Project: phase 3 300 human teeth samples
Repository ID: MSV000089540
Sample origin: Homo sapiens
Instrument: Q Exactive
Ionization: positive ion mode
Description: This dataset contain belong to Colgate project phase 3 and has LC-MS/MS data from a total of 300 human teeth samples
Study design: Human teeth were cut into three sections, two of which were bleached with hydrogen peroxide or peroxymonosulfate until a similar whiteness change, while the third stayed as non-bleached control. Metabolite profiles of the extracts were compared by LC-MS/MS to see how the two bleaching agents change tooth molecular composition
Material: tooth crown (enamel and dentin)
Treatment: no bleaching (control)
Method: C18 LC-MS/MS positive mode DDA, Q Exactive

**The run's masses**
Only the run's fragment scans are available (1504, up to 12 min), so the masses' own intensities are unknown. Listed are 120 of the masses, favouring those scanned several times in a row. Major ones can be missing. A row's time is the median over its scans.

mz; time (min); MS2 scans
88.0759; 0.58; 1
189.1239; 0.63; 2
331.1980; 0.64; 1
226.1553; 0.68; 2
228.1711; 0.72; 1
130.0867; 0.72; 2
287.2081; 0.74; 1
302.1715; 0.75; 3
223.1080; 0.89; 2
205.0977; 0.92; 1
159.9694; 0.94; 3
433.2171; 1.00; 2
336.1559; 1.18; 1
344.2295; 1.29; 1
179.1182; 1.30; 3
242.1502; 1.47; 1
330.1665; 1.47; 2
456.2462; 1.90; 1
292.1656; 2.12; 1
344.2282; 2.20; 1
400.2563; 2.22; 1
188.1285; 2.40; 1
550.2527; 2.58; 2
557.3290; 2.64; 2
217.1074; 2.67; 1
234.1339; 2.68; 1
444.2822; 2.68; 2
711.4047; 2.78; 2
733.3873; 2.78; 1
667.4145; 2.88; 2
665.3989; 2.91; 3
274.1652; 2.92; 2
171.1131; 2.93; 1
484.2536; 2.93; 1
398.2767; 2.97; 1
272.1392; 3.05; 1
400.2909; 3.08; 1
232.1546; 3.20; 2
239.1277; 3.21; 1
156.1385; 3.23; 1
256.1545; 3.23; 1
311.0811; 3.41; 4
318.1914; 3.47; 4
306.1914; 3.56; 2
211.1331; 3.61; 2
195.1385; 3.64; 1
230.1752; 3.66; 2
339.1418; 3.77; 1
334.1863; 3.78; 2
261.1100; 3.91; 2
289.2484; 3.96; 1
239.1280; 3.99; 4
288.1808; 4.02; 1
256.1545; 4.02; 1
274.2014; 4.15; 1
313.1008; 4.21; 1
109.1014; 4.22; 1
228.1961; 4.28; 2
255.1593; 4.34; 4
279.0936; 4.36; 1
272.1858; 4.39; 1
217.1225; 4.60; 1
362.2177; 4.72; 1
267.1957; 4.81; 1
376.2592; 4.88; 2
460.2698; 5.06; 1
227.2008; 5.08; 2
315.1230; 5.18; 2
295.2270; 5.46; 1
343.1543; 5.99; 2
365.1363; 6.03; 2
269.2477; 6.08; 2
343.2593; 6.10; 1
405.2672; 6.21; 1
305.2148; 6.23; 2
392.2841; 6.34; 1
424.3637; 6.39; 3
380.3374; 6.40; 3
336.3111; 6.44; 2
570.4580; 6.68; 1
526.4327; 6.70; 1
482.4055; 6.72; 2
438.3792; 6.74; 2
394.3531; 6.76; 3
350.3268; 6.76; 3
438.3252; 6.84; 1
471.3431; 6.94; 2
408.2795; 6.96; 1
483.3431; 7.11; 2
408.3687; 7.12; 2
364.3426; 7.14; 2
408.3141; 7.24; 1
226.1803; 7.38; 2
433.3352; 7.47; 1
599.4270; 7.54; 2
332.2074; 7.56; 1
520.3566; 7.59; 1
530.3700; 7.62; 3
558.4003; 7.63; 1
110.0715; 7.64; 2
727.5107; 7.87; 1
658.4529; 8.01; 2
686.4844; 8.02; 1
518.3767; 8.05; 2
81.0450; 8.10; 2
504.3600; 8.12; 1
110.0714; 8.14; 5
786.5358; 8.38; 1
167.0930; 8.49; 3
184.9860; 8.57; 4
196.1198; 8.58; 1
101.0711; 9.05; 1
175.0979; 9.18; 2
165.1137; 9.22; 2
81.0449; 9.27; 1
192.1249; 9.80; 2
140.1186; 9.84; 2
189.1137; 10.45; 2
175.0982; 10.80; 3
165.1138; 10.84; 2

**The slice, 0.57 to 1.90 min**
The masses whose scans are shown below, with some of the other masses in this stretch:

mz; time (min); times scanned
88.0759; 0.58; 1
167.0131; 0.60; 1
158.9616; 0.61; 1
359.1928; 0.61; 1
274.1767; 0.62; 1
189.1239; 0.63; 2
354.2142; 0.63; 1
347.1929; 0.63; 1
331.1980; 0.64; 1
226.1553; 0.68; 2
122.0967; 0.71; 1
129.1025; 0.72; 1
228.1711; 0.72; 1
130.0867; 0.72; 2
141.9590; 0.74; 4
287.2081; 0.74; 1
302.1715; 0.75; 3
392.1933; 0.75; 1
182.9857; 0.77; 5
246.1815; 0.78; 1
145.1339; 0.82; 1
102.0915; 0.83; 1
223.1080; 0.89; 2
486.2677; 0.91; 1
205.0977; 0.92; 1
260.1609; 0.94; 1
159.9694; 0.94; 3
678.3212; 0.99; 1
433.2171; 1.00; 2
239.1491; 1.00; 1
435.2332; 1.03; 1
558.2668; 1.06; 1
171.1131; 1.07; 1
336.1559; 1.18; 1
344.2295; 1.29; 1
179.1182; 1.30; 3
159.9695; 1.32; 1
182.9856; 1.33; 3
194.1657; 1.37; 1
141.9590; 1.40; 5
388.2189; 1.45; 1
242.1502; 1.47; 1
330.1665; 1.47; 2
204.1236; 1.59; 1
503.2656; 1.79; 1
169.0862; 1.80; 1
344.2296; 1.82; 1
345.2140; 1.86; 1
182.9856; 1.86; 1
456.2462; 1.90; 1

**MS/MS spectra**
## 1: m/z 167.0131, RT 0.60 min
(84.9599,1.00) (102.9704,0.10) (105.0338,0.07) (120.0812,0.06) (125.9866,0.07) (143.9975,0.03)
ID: Probably not a sample metabolite as such: calcium adduct ion, CaC5H7N2O2+.

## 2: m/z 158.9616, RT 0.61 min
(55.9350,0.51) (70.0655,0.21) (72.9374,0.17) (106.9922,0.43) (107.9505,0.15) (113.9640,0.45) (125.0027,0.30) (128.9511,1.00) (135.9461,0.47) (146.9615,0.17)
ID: Reads as salt cluster ion.

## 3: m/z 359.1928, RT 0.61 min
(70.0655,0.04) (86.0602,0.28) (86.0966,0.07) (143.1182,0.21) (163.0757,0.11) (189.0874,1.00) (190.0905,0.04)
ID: Likely formula C15H26N4O6 ([M+H]+, ion C15H27N4O6+). Likely class: Carboxylic acids and derivatives.
Ranked candidates for C15H26N4O6 [M+H]+:
- 0.10 CC(C)CC(NC(=O)CN)C(=O)N1CC(O)CC1C(=O)NCC(=O)O (in silico)
- 0.04 CCC(C)C(NC(=O)CN)C(=O)N1CC(O)CC1C(=O)NCC(=O)O (in silico)
- 0.86 not listed
Assigned peaks:
- 189.0874 = C7H13N2O4+ loss of C8H14N2O2
- 163.0757 = C10H11O2+ loss of C5H16N4O4
- 143.1182 = C7H15N2O+
- 86.0966 = C5H12N+
- 86.0602 = C4H8NO+
- 70.0655 = C4H8N+

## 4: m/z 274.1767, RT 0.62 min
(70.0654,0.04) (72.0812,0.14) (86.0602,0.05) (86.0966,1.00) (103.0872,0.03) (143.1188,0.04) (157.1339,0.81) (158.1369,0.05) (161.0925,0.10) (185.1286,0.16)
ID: Likely formula C12H23N3O4 ([M+H]+, ion C12H24N3O4+).
Ranked candidates for C12H23N3O4 [M+H]+:
- 0.15 Ile-Ala-Ala, CCC(C)C(N)C(=O)NC(C)C(=O)NC(C)C(=O)O
- 0.11 Leu-Ala-Ala, CC(C)CC(N)C(=O)NC(C)C(=O)NC(C)C(=O)O
- 0.74 not listed
Assigned peaks:
- 185.1286 = C9H17N2O2+ loss of C3H7NO2
- 161.0925 = C6H13N2O3+ loss of C6H11NO
- 157.1339 = C8H17N2O+ loss of C4H7NO3
- 143.1188 = C7H15N2O+ loss of C5H9NO3
- 86.0966 = C5H12N+ loss of C7H12N2O4
- 86.0602 = C4H8NO+ loss of C8H16N2O3
- 72.0812 = C4H10N+

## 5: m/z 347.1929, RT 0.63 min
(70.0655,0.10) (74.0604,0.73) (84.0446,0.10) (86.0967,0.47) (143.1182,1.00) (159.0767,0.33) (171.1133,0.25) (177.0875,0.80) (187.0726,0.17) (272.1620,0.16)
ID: Likely formula C14H26N4O6 ([M+H]+, ion C14H27N4O6+). Likely class: Polypeptides.
Assigned peaks:
- 272.1620 = C12H22N3O4+ loss of C2H5NO2
- 187.0726 = C7H11N2O4+ loss of C7H16N2O2
- 177.0875 = C6H13N2O4+ loss of C8H14N2O2
- 171.1133 = C8H15N2O2+ loss of C6H12N2O4
- 159.0767 = C6H11N2O3+ loss of C8H16N2O3
- 143.1182 = C7H15N2O+
- 86.0967 = C5H12N+
- 84.0446 = C4H6NO+
- 74.0604 = C3H8NO+
- 70.0655 = C4H8N+

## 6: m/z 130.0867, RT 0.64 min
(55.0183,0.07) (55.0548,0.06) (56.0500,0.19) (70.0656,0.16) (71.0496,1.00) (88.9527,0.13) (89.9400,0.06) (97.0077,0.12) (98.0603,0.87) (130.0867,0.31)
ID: Likely formula C6H11NO2 ([M+H]+, ion C6H12NO2+).
Assigned peaks:
- 130.0867 = precursor
- 98.0603 = C5H8NO+ loss of CH4O
- 71.0496 = C4H7O+ loss of C2H5NO
- 70.0656 = C4H8N+ loss of C2H4O2
- 56.0500 = C3H6N+ loss of C3H6O2
- 55.0548 = C4H7+ loss of C2H5NO2
- 55.0183 = C3H3O+ loss of C3H9NO

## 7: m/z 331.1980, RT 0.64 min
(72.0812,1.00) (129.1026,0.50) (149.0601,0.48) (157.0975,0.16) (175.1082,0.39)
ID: Tentative composition C14H27N4O5+.
Assigned peaks:
- 175.1082 = C7H15N2O3+ loss of C7H12N2O2
- 157.0975 = C7H13N2O2+ loss of C7H14N2O3
- 149.0601 = C9H9O2+
- 129.1026 = C6H13N2O+
- 72.0812 = C4H10N+

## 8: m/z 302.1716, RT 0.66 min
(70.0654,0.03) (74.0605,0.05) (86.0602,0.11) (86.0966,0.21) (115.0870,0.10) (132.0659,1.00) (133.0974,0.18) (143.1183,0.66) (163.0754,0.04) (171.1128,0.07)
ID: Likely formula C13H23N3O5 ([M+H]+, ion C13H24N3O5+).
Ranked candidates for C13H23N3O5 [M+H]+:
- 0.27 CC(C)CC(NC(=O)CN)C(=O)N1CC(O)CC1C(=O)O
- 0.06 CCC(C)C(NC(=O)CN)C(=O)N1CC(O)CC1C(=O)O (in silico)
- 0.67 not listed
Assigned peaks:
- 171.1128 = C8H15N2O2+ loss of C5H9NO3
- 143.1183 = C7H15N2O+ loss of C6H9NO4
- 133.0974 = C5H13N2O2+ loss of C8H11NO3
- 132.0659 = C5H10NO3+ loss of C8H14N2O2
- 115.0870 = C5H11N2O+ loss of C8H13NO4
- 86.0966 = C5H12N+
- 86.0602 = C4H8NO+
- 74.0605 = C3H8NO+

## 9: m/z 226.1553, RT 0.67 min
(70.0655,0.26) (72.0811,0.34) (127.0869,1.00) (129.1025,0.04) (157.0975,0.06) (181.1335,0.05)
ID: The ion is C11H20N3O2+.
Assigned peaks:
- 181.1335 = C10H17N2O+ loss of CH3NO
- 157.0975 = C7H13N2O2+ loss of C4H7N
- 127.0869 = C6H11N2O+ loss of C5H9NO
- 72.0811 = C4H10N+ loss of C7H10N2O2
- 70.0655 = C4H8N+ loss of C7H12N2O2

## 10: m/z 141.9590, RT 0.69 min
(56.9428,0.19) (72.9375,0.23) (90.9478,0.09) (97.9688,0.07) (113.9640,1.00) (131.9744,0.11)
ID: Reads as inorganic or metal-containing ion.

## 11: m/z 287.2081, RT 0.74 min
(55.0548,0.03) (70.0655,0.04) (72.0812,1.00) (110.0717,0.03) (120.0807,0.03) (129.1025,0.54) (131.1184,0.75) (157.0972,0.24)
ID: Tentative composition C13H27N4O3+. Likely class: Carboxylic acids and derivatives.
Assigned peaks:
- 157.0972 = C7H13N2O2+ loss of C6H14N2O
- 131.1184 = C6H15N2O+ loss of C7H12N2O2
- 129.1025 = C6H13N2O+ loss of C7H14N2O2
- 72.0812 = C4H10N+

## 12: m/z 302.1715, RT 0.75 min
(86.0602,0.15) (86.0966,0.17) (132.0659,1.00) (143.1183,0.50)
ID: Likely formula C13H23N3O5 ([M+H]+, ion C13H24N3O5+). Likely class: Carboxylic acids and derivatives.
Ranked candidates for C13H23N3O5 [M+H]+:
- 0.27 CC(C)CC(NC(=O)CN)C(=O)N1CC(O)CC1C(=O)O
- 0.06 CCC(C)C(NC(=O)CN)C(=O)N1CC(O)CC1C(=O)O (in silico)
- 0.67 not listed
Assigned peaks:
- 143.1183 = C7H15N2O+ loss of C6H9NO4
- 132.0659 = C5H10NO3+ loss of C8H14N2O2
- 86.0966 = C5H12N+
- 86.0602 = C4H8NO+

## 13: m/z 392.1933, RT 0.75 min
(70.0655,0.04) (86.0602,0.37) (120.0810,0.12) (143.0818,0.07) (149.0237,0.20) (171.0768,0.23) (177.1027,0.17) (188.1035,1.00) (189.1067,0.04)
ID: Tentative composition C18H26N5O5+.
Assigned peaks:
- 188.1035 = C7H14N3O3+
- 177.1027 = C10H13N2O+
- 171.0768 = C7H11N2O3+
- 149.0237 = C8H5O3+
- 143.0818 = C6H11N2O2+
- 120.0810 = C8H10N+
- 86.0602 = C4H8NO+

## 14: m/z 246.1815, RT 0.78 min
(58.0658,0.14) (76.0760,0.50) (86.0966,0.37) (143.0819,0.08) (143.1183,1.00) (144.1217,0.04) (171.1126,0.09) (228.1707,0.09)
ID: Likely formula C11H23N3O3 ([M+H]+, ion C11H24N3O3+). Likely class: Carboxylic acids and derivatives.
Ranked candidates for C11H23N3O3 [M+H]+:
- 0.12 CC(C)CC(NC(=O)CN)C(=O)NCC(C)O (in silico)
- 0.04 CC(C)CC(N)C(=O)NCC(=O)NCC(C)O (in silico)
- 0.03 CCC(C)C(NC(=O)CN)C(=O)NCC(C)O (in silico)
- 0.81 not listed
Assigned peaks:
- 228.1707 = C11H22N3O2+ loss of H2O
- 171.1126 = C8H15N2O2+ loss of C3H9NO
- 143.1183 = C7H15N2O+ loss of C4H9NO2
- 143.0819 = C6H11N2O2+ loss of C5H13NO
- 86.0966 = C5H12N+ loss of C6H12N2O3
- 76.0760 = C3H10NO+ loss of C8H14N2O2
- 58.0658 = C3H8N+ loss of C8H16N2O3

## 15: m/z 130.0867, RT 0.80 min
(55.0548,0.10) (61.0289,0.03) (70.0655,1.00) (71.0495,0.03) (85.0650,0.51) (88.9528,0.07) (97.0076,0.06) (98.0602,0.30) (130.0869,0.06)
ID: The ion is C6H12NO2+.
Assigned peaks:
- 130.0869 = precursor
- 98.0602 = C5H8NO+ loss of CH4O
- 85.0650 = C5H9O+ loss of CH3NO
- 70.0655 = C4H8N+ loss of C2H4O2
- 55.0548 = C4H7+ loss of C2H5NO2

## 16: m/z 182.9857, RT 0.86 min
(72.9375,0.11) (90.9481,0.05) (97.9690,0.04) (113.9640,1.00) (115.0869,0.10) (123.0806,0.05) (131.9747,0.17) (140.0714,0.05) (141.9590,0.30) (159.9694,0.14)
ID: Reads as inorganic or metal-containing ion.

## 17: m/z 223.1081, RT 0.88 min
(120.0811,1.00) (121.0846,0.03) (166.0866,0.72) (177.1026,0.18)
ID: C11H14N2O3, seen as [M+H]+. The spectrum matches Glycyl-L-phenylalanine, NCC(=O)NC(Cc1ccccc1)C(=O)O (MSI level 2). Isomers are not excluded. Belongs to Carboxylic acids and derivatives.
Assigned peaks:
- 177.1026 = C10H13N2O+ loss of CH2O2
- 166.0866 = C9H12NO2+ loss of C2H3NO
- 120.0811 = C8H10N+ phenylalanine immonium

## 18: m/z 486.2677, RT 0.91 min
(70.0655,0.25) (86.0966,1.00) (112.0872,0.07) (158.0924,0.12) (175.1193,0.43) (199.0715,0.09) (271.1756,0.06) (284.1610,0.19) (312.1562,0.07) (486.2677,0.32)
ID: Tentative composition C20H36N7O7+.
Assigned peaks:
- 486.2677 = precursor
- 312.1562 = C14H22N3O5+ loss of C6H14N4O2
- 284.1610 = C13H22N3O4+
- 199.0715 = C8H11N2O4+
- 175.1193 = C6H15N4O2+
- 158.0924 = C6H12N3O2+
- 112.0872 = C5H10N3+
- 86.0966 = C5H12N+
- 70.0655 = C4H8N+

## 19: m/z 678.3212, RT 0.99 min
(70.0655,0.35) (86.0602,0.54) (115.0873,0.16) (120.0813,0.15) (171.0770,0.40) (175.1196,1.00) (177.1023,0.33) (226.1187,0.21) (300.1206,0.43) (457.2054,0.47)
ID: Likely formula C29H43N9O10 ([M+H]+, ion C29H44N9O10+). Likely class: Carboxylic acids and derivatives.
Ranked candidates for C29H43N9O10 [M+H]+:
- 0.15 NCC(=O)NC(Cc1ccccc1)C(=O)N1CC(O)CC1C(=O)NCC(=O)NC(CCC(=O)O)C(=O)NC(CCCN=C(N)N)C(=O)O
- 0.85 not listed
Assigned peaks:
- 457.2054 = C18H29N6O8+
- 226.1187 = C10H16N3O3+
- 177.1023 = C10H13N2O+
- 175.1196 = C6H15N4O2+
- 171.0770 = C7H11N2O3+
- 120.0813 = C8H10N+
- 115.0873 = C5H11N2O+
- 86.0602 = C4H8NO+
- 70.0655 = C4H8N+

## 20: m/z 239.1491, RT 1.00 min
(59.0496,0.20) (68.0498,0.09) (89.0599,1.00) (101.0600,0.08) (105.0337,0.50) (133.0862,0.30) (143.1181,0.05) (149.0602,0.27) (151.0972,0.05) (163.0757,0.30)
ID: Tentatively pentaethylene glycol, OCCOCCOCCOCCOCCO (C10H22O6, [M+H]+).
Ranked candidates for C10H22O6 [M+H]+:
- 0.51 pentaethylene glycol, OCCOCCOCCOCCOCCO
- 0.49 not listed
Assigned peaks:
- 151.0972 = C6H15O4+ loss of C4H8O2
- 133.0862 = C6H13O3+ loss of C4H10O3
- 105.0337 = C7H5O+
- 101.0600 = C5H9O2+
- 89.0599 = C4H9O2+ loss of C6H14O4
- 59.0496 = C3H7O+ loss of C7H16O5

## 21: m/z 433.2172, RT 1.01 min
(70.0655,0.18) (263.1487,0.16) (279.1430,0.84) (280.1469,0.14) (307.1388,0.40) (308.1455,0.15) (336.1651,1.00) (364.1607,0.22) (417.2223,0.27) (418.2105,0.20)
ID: Tentative composition C18H30N6NaO5+. This scan alone may not settle the call.
Assigned peaks:
- 364.1607 = C14H23N5NaO5+ loss of C4H7N
- 336.1651 = C13H23N5NaO4+ loss of C5H7NO
- 308.1455 = C12H21N4NaO4+•
- 307.1388 = C12H20N4NaO4+ loss of C6H10N2O
- 279.1430 = C11H20N4NaO3+ loss of C7H10N2O2
- 263.1487 = C11H20N4NaO2+ loss of C7H10N2O3
- 70.0655 = C4H8N+

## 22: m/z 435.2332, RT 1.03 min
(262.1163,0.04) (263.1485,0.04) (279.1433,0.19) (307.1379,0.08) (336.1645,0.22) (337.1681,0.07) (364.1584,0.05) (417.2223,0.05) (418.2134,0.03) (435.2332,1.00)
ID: Tentative composition C18H32N6NaO5+.
Assigned peaks:
- 435.2332 = precursor
- 417.2223 = C18H30N6NaO4+ loss of H2O
- 336.1645 = C13H23N5NaO4+ loss of C5H9NO
- 307.1379 = C12H20N4NaO4+ loss of C6H12N2O
- 279.1433 = C11H20N4NaO3+ loss of C7H12N2O2
- 263.1485 = C11H20N4NaO2+ loss of C7H12N2O3
- 262.1163 = C11H17N3NaO3+ loss of C7H15N3O2

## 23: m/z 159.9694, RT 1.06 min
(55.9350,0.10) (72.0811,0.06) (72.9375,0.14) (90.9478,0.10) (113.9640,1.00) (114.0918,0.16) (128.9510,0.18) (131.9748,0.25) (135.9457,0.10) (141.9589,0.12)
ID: Reads as inorganic or metal-containing ion.

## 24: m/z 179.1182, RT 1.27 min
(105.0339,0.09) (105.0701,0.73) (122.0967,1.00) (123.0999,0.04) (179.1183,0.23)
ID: The ion is C10H15N2O+.
Assigned peaks:
- 179.1183 = precursor
- 122.0967 = C8H12N+ loss of C2H3NO
- 105.0701 = C8H9+ loss of C2H6N2O
- 105.0339 = C7H5O+ loss of C3H10N2

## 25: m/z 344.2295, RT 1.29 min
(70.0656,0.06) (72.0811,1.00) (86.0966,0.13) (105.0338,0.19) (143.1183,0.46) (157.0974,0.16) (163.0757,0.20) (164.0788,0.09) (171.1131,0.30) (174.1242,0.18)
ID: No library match. Ranked ion formulas (unconfirmed): C15H30N5O4+ 0.65. If right, neutral C15H29N5O4, [M+H]+. Under C15H30N5O4+: assigned ions: 174.1242 C7H16N3O2+, 171.1131 C8H15N2O2+, 163.0757 C10H11O2+, 157.0974 C7H13N2O2+, 143.1183 C7H15N2O+, 105.0338 C7H5O+, 86.0966 C5H12N+, 72.0811 C4H10N+, 70.0656 C4H8N+.

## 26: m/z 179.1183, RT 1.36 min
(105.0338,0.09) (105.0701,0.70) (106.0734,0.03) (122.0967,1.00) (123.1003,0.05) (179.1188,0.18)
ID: The ion is C10H15N2O+. Likely class: Carboxylic acids and derivatives.
Assigned peaks:
- 179.1188 = precursor
- 122.0967 = C8H12N+ loss of C2H3NO
- 105.0701 = C8H9+ loss of C2H6N2O
- 105.0338 = C7H5O+ loss of C3H10N2

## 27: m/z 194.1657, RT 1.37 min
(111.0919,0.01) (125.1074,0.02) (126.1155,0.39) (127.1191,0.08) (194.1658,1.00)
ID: Tentative composition C11H20N3+. This ion alone may not settle the call.
Assigned peaks:
- 194.1658 = precursor
- 125.1074 = C7H13N2+ loss of C4H7N

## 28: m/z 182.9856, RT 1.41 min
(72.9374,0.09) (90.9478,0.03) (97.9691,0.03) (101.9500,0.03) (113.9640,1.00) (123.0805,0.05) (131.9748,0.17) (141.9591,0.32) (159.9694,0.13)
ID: Reads as inorganic or metal-containing ion.

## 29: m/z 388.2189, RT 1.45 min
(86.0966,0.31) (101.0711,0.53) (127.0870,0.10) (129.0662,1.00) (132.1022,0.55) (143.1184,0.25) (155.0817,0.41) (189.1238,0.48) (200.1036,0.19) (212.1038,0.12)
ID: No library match. Ranked ion formulas (unconfirmed): C16H30N5O6+ 0.09. Small ions: 155.0817 C7H11N2O2+, 143.1184 C7H15N2O+, 132.1022 C6H14NO2+, 129.0662 C5H9N2O2+, 127.0870 C6H11N2O+, 101.0711 C4H9N2O+, 86.0966 C5H12N+. Often a marker: 86.0966 (leucine or isoleucine immonium); isomers are possible.

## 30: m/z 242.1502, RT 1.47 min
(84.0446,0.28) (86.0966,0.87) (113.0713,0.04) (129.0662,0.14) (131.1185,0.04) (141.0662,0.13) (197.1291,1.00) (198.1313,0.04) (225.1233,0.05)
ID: [M+H]+ of C11H19N3O3; a weak lead is CC(C)CC1NC(=O)C(CCC(N)=O)NC1=O or something close to it. Likely class: Carboxylic acids and derivatives.
Assigned peaks:
- 225.1233 = C11H17N2O3+ loss of NH3
- 197.1291 = C10H17N2O2+ loss of CH3NO
- 141.0662 = C6H9N2O2+ loss of C5H11NO
- 131.1185 = C6H15N2O+ loss of C5H5NO2
- 129.0662 = C5H9N2O2+ loss of C6H11NO
- 86.0966 = C5H12N+ loss of C6H8N2O3
- 84.0446 = C4H6NO+ loss of C7H14N2O2

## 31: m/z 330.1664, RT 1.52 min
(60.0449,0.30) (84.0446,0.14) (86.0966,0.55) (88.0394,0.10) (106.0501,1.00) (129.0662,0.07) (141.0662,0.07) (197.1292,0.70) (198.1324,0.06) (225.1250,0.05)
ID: The ion is C14H24N3O6+. Likely class: Carboxylic acids and derivatives.
Ranked candidates:
- 0.12 Glu-Leu-Ser, CC(C)CC(NC(=O)C(N)CCC(=O)O)C(=O)NC(CO)C(=O)O as [M+H-H2O]+
- 0.07 CC(C)CC(NC(=O)C1CCC(=O)N1)C(=O)NC(CO)C(=O)O as [M+H]+ (in silico)
- 0.04 Glu-Ile-Ser, CCC(C)C(NC(=O)C(N)CCC(=O)O)C(=O)NC(CO)C(=O)O as [M+H-H2O]+
- 0.77 not listed
Assigned peaks:
- 197.1292 = C10H17N2O2+ loss of C4H7NO4
- 141.0662 = C6H9N2O2+ loss of C8H15NO4
- 129.0662 = C5H9N2O2+
- 106.0501 = C3H8NO3+
- 88.0394 = C3H6NO2+
- 86.0966 = C5H12N+
- 84.0446 = C4H6NO+
- 60.0449 = C2H6NO+

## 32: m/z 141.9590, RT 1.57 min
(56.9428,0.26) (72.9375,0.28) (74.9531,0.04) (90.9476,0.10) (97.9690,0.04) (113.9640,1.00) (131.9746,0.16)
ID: Reads as inorganic or metal-containing ion.

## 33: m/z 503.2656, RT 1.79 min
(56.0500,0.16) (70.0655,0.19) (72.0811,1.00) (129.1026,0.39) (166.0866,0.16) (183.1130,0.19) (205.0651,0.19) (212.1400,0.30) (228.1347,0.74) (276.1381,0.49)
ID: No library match. Ranked ion formulas (unconfirmed): C29H35N4O4+ 0.12. Small ions: 129.1026 C6H13N2O+, 72.0811 C4H10N+, 70.0655 C4H8N+, 56.0500 C3H6N+. Often a marker: 70.0655 (proline immonium); isomers are possible.

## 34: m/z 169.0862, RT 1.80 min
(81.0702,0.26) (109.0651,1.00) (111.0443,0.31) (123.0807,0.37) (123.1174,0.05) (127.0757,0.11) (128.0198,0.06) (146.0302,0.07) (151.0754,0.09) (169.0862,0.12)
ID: Likely formula C9H12O3 ([M+H]+, ion C9H13O3+).
Ranked candidates for C9H12O3 [M+H]+:
- 0.10 3,5-dimethyl-5-(2-oxopropyl)furan-2-one, CC(=O)CC1(C)C=C(C)C(=O)O1
- 0.08 3-methyl-2-(3-oxobutyl)-2H-furan-5-one, CC(=O)CCC1OC(=O)C=C1C
- 0.04 CC(=O)CC1(C)OC(C)=CC1=O (in silico)
- 0.78 not listed
Assigned peaks:
- 169.0862 = precursor
- 151.0754 = C9H11O2+ loss of H2O
- 127.0757 = C7H11O2+ loss of C2H2O
- 123.0807 = C8H11O+ loss of CH2O2
- 111.0443 = C6H7O2+ loss of C3H6O
- 109.0651 = C7H9O+ loss of C2H4O2
- 81.0702 = C6H9+ loss of C3H4O3

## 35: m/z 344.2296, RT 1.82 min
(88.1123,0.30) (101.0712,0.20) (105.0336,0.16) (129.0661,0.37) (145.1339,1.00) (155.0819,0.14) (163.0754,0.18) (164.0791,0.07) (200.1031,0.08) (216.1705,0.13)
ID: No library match. Ranked ion formulas (unconfirmed): C15H30N5O4+ 0.33. Small ions: 155.0819 C7H11N2O2+, 145.1339 C7H17N2O+, 129.0661 C5H9N2O2+, 101.0712 C4H9N2O+, 88.1123 C5H14N+.

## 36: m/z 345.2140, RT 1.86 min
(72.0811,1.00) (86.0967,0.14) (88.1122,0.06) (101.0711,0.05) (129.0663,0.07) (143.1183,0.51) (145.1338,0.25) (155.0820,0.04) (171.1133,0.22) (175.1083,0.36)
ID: Likely formula C15H28N4O5 ([M+H]+, ion C15H29N4O5+).
Ranked candidates for C15H28N4O5 [M+H]+:
- 0.07 CCC(C)C(NC(=O)CN)C(=O)NC(C(=O)NCC(=O)O)C(C)C (in silico)
- 0.06 CCC(C)C(N)C(=O)NCC(=O)NC(C(=O)NCC(=O)O)C(C)C (in silico)
- 0.87 not listed
Assigned peaks:
- 175.1083 = C7H15N2O3+ loss of C8H14N2O2
- 171.1133 = C8H15N2O2+ loss of C7H14N2O3
- 155.0820 = C7H11N2O2+ loss of C8H18N2O3
- 145.1338 = C7H17N2O+
- 143.1183 = C7H15N2O+
- 129.0663 = C5H9N2O2+
- 101.0711 = C4H9N2O+
- 88.1122 = C5H14N+
- 86.0967 = C5H12N+
- 72.0811 = C4H10N+

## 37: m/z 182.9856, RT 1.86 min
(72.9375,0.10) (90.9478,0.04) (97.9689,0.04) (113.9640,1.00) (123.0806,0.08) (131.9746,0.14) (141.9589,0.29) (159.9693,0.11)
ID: Reads as inorganic or metal-containing ion.

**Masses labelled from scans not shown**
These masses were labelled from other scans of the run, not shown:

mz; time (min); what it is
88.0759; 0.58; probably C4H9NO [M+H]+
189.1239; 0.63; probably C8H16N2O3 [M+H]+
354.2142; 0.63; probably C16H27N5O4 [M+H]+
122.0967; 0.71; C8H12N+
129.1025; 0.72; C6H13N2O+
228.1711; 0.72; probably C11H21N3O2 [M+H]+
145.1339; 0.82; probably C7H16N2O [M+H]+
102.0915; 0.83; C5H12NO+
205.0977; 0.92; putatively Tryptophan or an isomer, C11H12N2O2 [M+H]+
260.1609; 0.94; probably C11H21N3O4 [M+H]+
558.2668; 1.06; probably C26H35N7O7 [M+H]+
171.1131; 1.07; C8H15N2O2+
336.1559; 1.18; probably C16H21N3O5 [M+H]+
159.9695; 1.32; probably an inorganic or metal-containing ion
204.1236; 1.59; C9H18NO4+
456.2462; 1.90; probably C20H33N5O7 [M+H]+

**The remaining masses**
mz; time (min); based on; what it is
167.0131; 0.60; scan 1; probably a calcium adduct ion
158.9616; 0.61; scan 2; probably a salt cluster ion
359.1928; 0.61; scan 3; probably C15H26N4O6 [M+H]+
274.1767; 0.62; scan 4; probably C12H23N3O4 [M+H]+
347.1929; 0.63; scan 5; probably C14H26N4O6 [M+H]+
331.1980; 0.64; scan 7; tentatively C14H27N4O5+
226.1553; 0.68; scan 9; C11H20N3O2+
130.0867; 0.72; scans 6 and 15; probably C6H11NO2 [M+H]+
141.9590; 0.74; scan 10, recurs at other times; probably an inorganic or metal-containing ion (perhaps background, or a peak's tail)
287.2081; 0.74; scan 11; tentatively C13H27N4O3+
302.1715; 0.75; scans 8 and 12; probably C13H23N3O5 [M+H]+
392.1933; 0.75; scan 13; tentatively C18H26N5O5+
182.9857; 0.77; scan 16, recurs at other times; probably an inorganic or metal-containing ion (perhaps background, or a peak's tail)
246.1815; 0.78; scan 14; probably C11H23N3O3 [M+H]+
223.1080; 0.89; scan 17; putatively Glycyl-L-phenylalanine, C11H14N2O3 [M+H]+
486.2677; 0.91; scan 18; tentatively C20H36N7O7+
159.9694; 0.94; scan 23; probably an inorganic or metal-containing ion
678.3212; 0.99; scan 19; probably C29H43N9O10 [M+H]+
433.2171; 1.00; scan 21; tentatively C18H30N6NaO5+
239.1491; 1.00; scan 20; tentatively pentaethylene glycol, C10H22O6 [M+H]+, usually a lab contaminant
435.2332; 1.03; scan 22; tentatively C18H32N6NaO5+
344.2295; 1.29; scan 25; unknown
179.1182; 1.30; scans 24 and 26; C10H15N2O+
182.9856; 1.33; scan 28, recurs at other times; probably an inorganic or metal-containing ion (perhaps background, or a peak's tail)
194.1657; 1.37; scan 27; tentatively C11H20N3+
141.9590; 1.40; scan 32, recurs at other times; probably an inorganic or metal-containing ion (perhaps background, or a peak's tail)
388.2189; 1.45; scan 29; unknown
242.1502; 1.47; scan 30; tentatively CC(C)CC1NC(=O)C(CCC(N)=O)NC1=O or an isomer, C11H19N3O3 [M+H]+
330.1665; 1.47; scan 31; C14H24N3O6+
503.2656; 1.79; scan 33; unknown
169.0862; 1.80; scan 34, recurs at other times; probably C9H12O3 [M+H]+ (perhaps background, or a peak's tail)
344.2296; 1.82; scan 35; unknown
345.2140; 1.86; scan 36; probably C15H28N4O5 [M+H]+
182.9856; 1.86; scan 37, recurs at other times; probably an inorganic or metal-containing ion (perhaps background, or a peak's tail)